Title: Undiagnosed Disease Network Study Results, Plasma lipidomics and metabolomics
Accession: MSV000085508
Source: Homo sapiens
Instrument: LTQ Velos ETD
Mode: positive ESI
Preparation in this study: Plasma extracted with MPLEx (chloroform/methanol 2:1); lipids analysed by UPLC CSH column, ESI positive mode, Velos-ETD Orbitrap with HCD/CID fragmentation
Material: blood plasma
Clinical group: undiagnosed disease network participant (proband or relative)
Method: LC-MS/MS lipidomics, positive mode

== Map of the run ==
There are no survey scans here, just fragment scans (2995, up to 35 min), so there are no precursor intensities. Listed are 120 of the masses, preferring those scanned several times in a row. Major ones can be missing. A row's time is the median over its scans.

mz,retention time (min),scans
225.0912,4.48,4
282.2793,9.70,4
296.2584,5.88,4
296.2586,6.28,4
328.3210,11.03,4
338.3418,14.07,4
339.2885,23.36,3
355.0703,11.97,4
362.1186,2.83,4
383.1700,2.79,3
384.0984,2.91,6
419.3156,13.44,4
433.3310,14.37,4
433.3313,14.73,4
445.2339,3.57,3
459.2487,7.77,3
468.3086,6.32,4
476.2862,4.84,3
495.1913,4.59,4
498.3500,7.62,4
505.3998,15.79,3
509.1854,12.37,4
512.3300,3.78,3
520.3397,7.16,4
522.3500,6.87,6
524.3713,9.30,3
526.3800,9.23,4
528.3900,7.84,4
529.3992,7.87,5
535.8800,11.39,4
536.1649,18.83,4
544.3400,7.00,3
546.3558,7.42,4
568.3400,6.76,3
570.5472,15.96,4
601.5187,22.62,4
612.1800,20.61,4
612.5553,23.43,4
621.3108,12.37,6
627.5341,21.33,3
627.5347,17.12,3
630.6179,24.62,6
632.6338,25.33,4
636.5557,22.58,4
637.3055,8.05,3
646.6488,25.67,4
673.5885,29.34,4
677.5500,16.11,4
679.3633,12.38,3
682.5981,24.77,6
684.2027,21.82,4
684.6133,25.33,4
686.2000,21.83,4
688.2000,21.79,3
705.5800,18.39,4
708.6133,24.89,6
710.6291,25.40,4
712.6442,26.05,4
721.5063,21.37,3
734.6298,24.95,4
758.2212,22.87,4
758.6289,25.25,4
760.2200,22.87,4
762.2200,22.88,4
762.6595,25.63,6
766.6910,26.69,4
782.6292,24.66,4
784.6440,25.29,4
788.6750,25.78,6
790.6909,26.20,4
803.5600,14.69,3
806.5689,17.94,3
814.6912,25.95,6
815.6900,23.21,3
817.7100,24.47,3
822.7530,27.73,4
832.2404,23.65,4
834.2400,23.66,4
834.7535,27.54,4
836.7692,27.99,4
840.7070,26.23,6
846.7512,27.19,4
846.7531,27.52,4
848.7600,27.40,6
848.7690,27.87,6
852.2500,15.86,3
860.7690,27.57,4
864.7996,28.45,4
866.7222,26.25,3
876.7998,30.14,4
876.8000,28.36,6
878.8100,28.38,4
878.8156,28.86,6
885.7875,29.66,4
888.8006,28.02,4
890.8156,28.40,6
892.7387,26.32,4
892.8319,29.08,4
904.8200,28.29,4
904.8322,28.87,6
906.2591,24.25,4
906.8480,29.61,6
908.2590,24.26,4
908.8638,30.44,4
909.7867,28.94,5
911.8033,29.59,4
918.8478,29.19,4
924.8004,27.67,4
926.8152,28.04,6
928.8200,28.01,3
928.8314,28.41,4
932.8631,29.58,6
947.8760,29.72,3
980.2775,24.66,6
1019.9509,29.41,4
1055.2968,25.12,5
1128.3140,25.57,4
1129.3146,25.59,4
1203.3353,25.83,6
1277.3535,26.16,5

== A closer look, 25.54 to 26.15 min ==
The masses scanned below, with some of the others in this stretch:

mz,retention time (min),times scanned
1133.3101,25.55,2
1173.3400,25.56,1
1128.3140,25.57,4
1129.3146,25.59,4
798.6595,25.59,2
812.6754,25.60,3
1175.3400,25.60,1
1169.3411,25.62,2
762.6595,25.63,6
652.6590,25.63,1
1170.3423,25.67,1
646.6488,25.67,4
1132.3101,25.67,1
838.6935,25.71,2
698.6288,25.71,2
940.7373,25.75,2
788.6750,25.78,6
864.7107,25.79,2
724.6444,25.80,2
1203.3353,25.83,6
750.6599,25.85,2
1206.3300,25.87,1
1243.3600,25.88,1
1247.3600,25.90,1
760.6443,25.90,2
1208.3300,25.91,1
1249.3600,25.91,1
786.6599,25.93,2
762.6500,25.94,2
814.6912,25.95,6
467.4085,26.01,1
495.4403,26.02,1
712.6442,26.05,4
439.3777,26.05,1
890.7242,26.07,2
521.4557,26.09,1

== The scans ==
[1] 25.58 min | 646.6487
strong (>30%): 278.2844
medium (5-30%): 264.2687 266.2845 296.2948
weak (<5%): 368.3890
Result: The ion is C43H84NO2+. Confidence 0.99.
Peak formulas, by exact mass:
m/z 264.2687 C18H34N+
m/z 266.2845 C18H36N+
m/z 278.2844 C19H36N+
m/z 296.2948 C19H38NO+

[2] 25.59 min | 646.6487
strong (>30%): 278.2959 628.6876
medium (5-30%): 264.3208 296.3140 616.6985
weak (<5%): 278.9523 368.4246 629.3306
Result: The ion is C43H84NO2+. This scan alone may not settle the call. Much of the strong signal is not assigned to this ion.

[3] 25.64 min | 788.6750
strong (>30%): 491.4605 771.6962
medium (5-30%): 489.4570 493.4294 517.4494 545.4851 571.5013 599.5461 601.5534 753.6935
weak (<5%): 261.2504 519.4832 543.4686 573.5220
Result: Ion formula probably C49H90NO6+. This scan alone may not settle the call. Much of the strong signal is not assigned to this ion.

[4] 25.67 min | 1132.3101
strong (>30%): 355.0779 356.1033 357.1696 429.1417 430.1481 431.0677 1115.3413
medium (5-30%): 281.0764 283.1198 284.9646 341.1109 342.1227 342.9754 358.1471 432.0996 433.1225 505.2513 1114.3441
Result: Reads as siloxane background ion. This scan alone may not settle the call. Confidence 0.93.

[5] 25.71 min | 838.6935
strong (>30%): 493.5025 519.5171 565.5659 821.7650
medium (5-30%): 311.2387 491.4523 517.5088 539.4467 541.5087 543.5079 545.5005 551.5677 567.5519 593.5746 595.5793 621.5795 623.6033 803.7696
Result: The ion is C53H92NO6+. This scan alone may not settle the call.

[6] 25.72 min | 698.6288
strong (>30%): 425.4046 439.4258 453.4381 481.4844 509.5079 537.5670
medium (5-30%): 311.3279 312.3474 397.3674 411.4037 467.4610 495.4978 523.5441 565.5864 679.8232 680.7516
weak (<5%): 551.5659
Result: The ion is C42H84NO6+. This scan alone may not settle the call.

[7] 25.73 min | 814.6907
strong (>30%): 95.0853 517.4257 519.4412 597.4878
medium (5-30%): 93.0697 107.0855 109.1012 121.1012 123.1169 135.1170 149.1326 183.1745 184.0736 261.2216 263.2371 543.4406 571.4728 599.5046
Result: triacylglycerol; TG 48:5; C51H88O6; [M+NH4]+. Only the total of carbons and double bonds is known.
Peak formulas, by exact mass:
m/z 93.0697 C7H9+
m/z 95.0853 C7H11+
m/z 107.0855 C8H11+
m/z 109.1012 C8H13+
m/z 121.1012 C9H13+
m/z 123.1169 C9H15+
m/z 135.1170 C10H15+
m/z 149.1326 C11H17+
m/z 183.1745 C12H23O+
m/z 261.2216 C18H29O+
m/z 263.2371 C18H31O+
m/z 517.4257 C33H57O4+
m/z 519.4412 C33H59O4+
m/z 543.4406 C35H59O4+
m/z 571.4728 C37H63O4+
m/z 597.4878 C39H65O4+
m/z 599.5046 C39H67O4+

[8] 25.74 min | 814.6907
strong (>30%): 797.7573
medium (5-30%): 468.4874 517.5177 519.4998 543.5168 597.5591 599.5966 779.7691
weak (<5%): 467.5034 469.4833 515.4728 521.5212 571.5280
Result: Ion formula probably C51H92NO6+. This scan alone may not settle the call. Much of the strong signal is not assigned to this ion.

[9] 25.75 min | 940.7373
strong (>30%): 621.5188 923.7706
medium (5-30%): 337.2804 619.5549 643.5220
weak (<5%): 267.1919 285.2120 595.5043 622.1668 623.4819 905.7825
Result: Ion formula probably C61H98NO6+.

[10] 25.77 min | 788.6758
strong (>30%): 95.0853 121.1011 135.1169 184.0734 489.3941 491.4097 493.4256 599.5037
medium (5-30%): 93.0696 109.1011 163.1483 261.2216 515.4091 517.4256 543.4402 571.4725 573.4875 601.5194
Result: Level 3: TG 46:4 | C49H86O6 | [M+NH4]+.
Peak formulas, by exact mass:
m/z 93.0696 C7H9+
m/z 95.0853 C7H11+
m/z 109.1011 C8H13+
m/z 121.1011 C9H13+
m/z 135.1169 C10H15+
m/z 163.1483 C12H19+
m/z 261.2216 C18H29O+
m/z 489.3941 C31H53O4+
m/z 491.4097 C31H55O4+
m/z 493.4256 C31H57O4+
m/z 515.4091 C33H55O4+
m/z 517.4256 C33H57O4+
m/z 543.4402 C35H59O4+
m/z 571.4725 C37H63O4+
m/z 573.4875 C37H65O4+
m/z 599.5037 C39H67O4+
m/z 601.5194 C39H69O4+

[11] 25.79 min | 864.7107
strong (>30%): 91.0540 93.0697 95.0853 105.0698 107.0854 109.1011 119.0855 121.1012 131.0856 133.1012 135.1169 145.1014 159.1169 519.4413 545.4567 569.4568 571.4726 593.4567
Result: Level 3: TG 52:8 | C55H90O6 | [M+NH4]+. Only the total of carbons and double bonds is known.
Peak formulas, by exact mass:
m/z 91.0540 C7H7+
m/z 93.0697 C7H9+
m/z 95.0853 C7H11+
m/z 105.0698 C8H9+
m/z 107.0854 C8H11+
m/z 109.1011 C8H13+
m/z 119.0855 C9H11+
m/z 121.1012 C9H13+
m/z 131.0856 C10H11+
m/z 133.1012 C10H13+
m/z 135.1169 C10H15+
m/z 145.1014 C11H13+
m/z 159.1169 C12H15+
m/z 519.4413 C33H59O4+
m/z 545.4567 C35H61O4+
m/z 569.4568 C37H61O4+
m/z 571.4726 C37H63O4+
m/z 593.4567 C39H61O4+

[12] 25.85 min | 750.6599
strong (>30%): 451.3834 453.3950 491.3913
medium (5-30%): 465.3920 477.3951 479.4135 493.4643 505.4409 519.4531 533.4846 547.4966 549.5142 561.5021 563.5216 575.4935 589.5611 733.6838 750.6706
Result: The ion is C46H88NO6+. Confidence 0.98. Likely class: Glycerolipids.
Peak formulas, by exact mass:
m/z 453.3950 C28H53O4+
m/z 465.3920 C29H53O4+
m/z 477.3951 C30H53O4+
m/z 575.4935 C36H65NO4+•

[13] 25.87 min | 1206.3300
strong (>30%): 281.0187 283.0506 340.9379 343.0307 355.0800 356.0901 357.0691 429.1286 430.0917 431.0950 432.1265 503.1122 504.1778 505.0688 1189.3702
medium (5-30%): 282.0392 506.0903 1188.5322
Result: Reads as siloxane background ion. This scan alone may not settle the call. Confidence 0.93.

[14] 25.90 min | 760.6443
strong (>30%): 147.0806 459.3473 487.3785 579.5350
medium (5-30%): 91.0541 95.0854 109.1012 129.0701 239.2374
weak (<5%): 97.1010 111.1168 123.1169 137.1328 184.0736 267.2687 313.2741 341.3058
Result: Likely formula C47H82O6 ([M+NH4]+, ion C47H86NO6+). Confidence 0.99. Likely class: Glycerolipids.
Possible structures for C47H82O6 [M+NH4]+ (probability):
CCCCCCCCCCCCCCCCCC(=O)OCC(COC(=O)CCCc1ccccc1)OC(=O)CCCCCCCCCCCCCCC (in silico): 0.09
CCCCCCCCCCCCCCCCCC(=O)OCC(COC(=O)CCCCCCCCCCCCCCC)OC(=O)CCCc1ccccc1 (in silico): 0.06
CCCCCCCCCCCCCCCCCC(=O)OC(COC(=O)CCCCCCCCCCCCCCC)COC(=O)CCCc1ccccc1 (in silico): 0.04
none of these: 0.81
Peak formulas, by exact mass:
m/z 91.0541 C7H7+
m/z 95.0854 C7H11+
m/z 109.1012 C8H13+
m/z 123.1169 C9H15+
m/z 129.0701 C10H9+
m/z 147.0806 C10H11O+
m/z 239.2374 C16H31O+
m/z 459.3473 C29H47O4+
m/z 487.3785 C31H51O4+
m/z 579.5350 C37H71O4+

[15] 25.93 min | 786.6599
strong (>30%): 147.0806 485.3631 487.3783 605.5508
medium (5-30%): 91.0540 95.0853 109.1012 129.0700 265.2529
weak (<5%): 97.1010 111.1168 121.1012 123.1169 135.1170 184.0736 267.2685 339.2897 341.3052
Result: Likely formula C49H84O6 ([M+NH4]+, ion C49H88NO6+). Confidence 0.99. Likely class: Glycerolipids.
Possible structures for C49H84O6 [M+NH4]+ (probability):
CCCCCCCCC=CCCCCCCCC(=O)OC(COC(=O)CCCCCCCCCCCCCCCCC)COC(=O)CCCc1ccccc1 (in silico): 0.13
CCCCCCCCC=CCCCCCCCC(=O)OCC(COC(=O)CCCCCCCCCCCCCCCCC)OC(=O)CCCc1ccccc1 (in silico): 0.03
none of these: 0.84
Peak formulas, by exact mass:
m/z 91.0540 C7H7+
m/z 95.0853 C7H11+
m/z 97.1010 C7H13+
m/z 109.1012 C8H13+
m/z 129.0700 C10H9+
m/z 147.0806 C10H11O+
m/z 265.2529 C18H33O+
m/z 267.2685 C18H35O+
m/z 485.3631 C31H49O4+
m/z 487.3783 C31H51O4+
m/z 605.5508 C39H73O4+

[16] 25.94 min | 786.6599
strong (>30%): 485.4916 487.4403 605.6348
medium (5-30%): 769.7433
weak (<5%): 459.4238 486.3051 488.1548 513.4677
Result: The ion is C49H88NO6+. Confidence 0.97. Likely class: Glycerolipids. This scan alone may not settle the call.
Peak formulas, by exact mass:
m/z 485.4916 C31H65O3+
m/z 487.4403 C32H57NO2+•

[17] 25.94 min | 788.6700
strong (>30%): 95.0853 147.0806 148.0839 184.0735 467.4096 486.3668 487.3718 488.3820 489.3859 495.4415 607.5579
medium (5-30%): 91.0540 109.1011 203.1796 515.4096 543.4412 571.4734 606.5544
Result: Fragments with one fitting formula: 109.1011 C8H13+, 95.0853 C7H11+, 91.0540 C7H7+. Often a marker: 91.0540 (benzyl or tropylium); isomers are possible. No confident formula. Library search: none.

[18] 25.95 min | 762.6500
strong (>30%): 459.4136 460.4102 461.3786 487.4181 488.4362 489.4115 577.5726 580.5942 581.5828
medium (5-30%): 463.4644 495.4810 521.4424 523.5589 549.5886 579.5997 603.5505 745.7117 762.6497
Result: Ion formula probably C47H86NO6+. What was isolated is the M+2 isotope of that ion.

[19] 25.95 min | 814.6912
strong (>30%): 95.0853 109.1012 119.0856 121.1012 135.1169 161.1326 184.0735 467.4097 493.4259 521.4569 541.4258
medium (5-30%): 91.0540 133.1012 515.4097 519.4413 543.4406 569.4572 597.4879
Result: Lipid: TG 48:5 (C51H88O6, [M+NH4]+).
Peak formulas, by exact mass:
m/z 91.0540 C7H7+
m/z 95.0853 C7H11+
m/z 109.1012 C8H13+
m/z 119.0856 C9H11+
m/z 121.1012 C9H13+
m/z 133.1012 C10H13+
m/z 135.1169 C10H15+
m/z 161.1326 C12H17+
m/z 467.4097 C29H55O4+
m/z 493.4259 C31H57O4+
m/z 515.4097 C33H55O4+
m/z 519.4413 C33H59O4+
m/z 521.4569 C33H61O4+
m/z 541.4258 C35H57O4+
m/z 543.4406 C35H59O4+
m/z 569.4572 C37H61O4+
m/z 597.4879 C39H65O4+

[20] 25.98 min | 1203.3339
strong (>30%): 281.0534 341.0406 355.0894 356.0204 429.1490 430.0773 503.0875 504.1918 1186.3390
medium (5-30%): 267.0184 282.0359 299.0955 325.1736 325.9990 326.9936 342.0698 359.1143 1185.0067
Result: Reads as siloxane background ion. This scan alone may not settle the call. Confidence 0.93.

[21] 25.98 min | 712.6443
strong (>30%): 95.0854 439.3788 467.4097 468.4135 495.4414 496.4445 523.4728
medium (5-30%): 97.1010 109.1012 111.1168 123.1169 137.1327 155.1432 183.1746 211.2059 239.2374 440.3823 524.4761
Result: Level 3: TG 40:0 | C43H82O6 | [M+NH4]+. Only the total of carbons and double bonds is known.
Peak formulas, by exact mass:
m/z 95.0854 C7H11+
m/z 97.1010 C7H13+
m/z 109.1012 C8H13+
m/z 111.1168 C8H15+
m/z 123.1169 C9H15+
m/z 137.1327 C10H17+
m/z 155.1432 C10H19O+
m/z 183.1746 C12H23O+
m/z 211.2059 C14H27O+
m/z 239.2374 C16H31O+
m/z 439.3788 C27H51O4+
m/z 467.4097 C29H55O4+
m/z 495.4414 C31H59O4+
m/z 523.4728 C33H63O4+

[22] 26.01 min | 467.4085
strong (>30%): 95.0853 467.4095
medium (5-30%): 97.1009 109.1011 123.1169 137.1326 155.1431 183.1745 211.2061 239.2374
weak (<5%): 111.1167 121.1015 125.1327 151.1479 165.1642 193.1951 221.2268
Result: Ion formula probably C29H55O4+.
Peak formulas, by exact mass:
m/z 95.0853 C7H11+
m/z 97.1009 C7H13+
m/z 109.1011 C8H13+
m/z 111.1167 C8H15+
m/z 123.1169 C9H15+
m/z 137.1326 C10H17+
m/z 155.1431 C10H19O+
m/z 165.1642 C12H21+
m/z 183.1745 C12H23O+
m/z 211.2061 C14H27O+
m/z 239.2374 C16H31O+
m/z 467.4095 precursor

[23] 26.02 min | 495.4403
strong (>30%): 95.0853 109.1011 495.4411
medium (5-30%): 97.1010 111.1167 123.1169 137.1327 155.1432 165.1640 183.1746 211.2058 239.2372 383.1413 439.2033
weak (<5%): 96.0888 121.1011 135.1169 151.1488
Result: Ion formula probably C31H59O4+.
Peak formulas, by exact mass:
m/z 95.0853 C7H11+
m/z 97.1010 C7H13+
m/z 109.1011 C8H13+
m/z 111.1167 C8H15+
m/z 121.1011 C9H13+
m/z 123.1169 C9H15+
m/z 135.1169 C10H15+
m/z 137.1327 C10H17+
m/z 151.1488 C11H19+
m/z 155.1432 C10H19O+
m/z 165.1640 C12H21+
m/z 183.1746 C12H23O+
m/z 211.2058 C14H27O+
m/z 239.2372 C16H31O+
m/z 495.4411 precursor

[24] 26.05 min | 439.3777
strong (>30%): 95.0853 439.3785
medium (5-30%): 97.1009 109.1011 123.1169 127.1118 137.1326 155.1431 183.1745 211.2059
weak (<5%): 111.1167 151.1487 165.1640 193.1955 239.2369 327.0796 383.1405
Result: Ion formula probably C27H51O4+. Confidence 0.80. Likely class: Glycerolipids.
Peak formulas, by exact mass:
m/z 95.0853 C7H11+
m/z 97.1009 C7H13+
m/z 109.1011 C8H13+
m/z 111.1167 C8H15+
m/z 123.1169 C9H15+
m/z 127.1118 C8H15O+
m/z 137.1326 C10H17+
m/z 155.1431 C10H19O+
m/z 165.1640 C12H21+
m/z 183.1745 C12H23O+
m/z 211.2059 C14H27O+
m/z 239.2369 C16H31O+
m/z 439.3785 precursor

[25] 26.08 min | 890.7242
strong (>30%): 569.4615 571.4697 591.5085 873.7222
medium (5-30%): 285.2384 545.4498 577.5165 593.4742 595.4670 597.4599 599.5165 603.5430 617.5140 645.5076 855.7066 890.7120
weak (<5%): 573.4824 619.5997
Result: The ion is C57H96NO6+. Confidence 0.92.
Peak formulas, by exact mass:
m/z 569.4615 C40H59NO+•
m/z 571.4697 C37H63O4+
m/z 577.5165 C37H69O4+
m/z 599.5165 C43H67O+
m/z 617.5140 C39H69O5+
m/z 645.5076 C40H69O6+
m/z 873.7222 C57H95NO5+•

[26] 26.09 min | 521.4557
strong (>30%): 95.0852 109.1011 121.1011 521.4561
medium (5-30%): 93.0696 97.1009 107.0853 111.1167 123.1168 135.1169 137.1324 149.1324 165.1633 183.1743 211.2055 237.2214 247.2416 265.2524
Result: The ion is C33H61O4+. Confidence 1.00. Likely class: Glycerolipids.
Peak formulas, by exact mass:
m/z 93.0696 C7H9+
m/z 95.0852 C7H11+
m/z 97.1009 C7H13+
m/z 107.0853 C8H11+
m/z 109.1011 C8H13+
m/z 111.1167 C8H15+
m/z 121.1011 C9H13+
m/z 123.1168 C9H15+
m/z 135.1169 C10H15+
m/z 137.1324 C10H17+
m/z 149.1324 C11H17+
m/z 165.1633 C12H21+
m/z 183.1743 C12H23O+
m/z 211.2055 C14H27O+
m/z 237.2214 C16H29O+
m/z 247.2416 C18H31+
m/z 265.2524 C18H33O+
m/z 521.4561 precursor

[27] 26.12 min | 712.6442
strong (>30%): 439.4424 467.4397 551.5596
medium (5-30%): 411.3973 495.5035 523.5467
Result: Ion formula probably C43H86NO6+.

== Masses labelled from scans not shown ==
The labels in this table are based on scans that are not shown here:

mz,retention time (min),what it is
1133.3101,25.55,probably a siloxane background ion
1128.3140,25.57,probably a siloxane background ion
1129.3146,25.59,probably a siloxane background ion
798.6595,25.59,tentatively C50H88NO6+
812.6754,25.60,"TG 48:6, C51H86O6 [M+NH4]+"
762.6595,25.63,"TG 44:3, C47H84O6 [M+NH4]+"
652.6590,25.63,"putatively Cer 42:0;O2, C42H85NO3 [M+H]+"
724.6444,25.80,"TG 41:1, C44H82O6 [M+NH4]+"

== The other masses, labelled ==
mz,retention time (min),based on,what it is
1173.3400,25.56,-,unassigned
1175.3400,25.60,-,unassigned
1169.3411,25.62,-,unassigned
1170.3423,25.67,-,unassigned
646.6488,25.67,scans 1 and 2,C43H84NO2+
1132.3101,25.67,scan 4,probably a siloxane background ion
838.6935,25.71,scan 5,probably C53H92NO6+
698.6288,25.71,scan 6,probably C42H84NO6+
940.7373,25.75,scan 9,tentatively C61H98NO6+
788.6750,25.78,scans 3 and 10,"TG 46:4, C49H86O6 [M+NH4]+"
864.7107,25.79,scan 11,"TG 52:8, C55H90O6 [M+NH4]+"
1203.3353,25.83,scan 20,probably a siloxane background ion
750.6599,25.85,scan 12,C46H88NO6+
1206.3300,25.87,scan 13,probably a siloxane background ion
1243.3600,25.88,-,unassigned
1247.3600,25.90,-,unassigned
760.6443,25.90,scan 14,probably C47H82O6 [M+NH4]+
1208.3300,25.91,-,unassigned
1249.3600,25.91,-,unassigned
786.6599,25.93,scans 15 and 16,probably C49H84O6 [M+NH4]+
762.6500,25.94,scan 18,perhaps an isotope peak of C47H86NO6+
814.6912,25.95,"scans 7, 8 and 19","TG 48:5, C51H88O6 [M+NH4]+"
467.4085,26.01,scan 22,tentatively C29H55O4+
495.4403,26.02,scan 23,tentatively C31H59O4+
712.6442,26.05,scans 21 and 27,"TG 40:0, C43H82O6 [M+NH4]+"
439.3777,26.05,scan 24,tentatively C27H51O4+
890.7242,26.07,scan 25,C57H96NO6+
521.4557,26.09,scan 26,C33H61O4+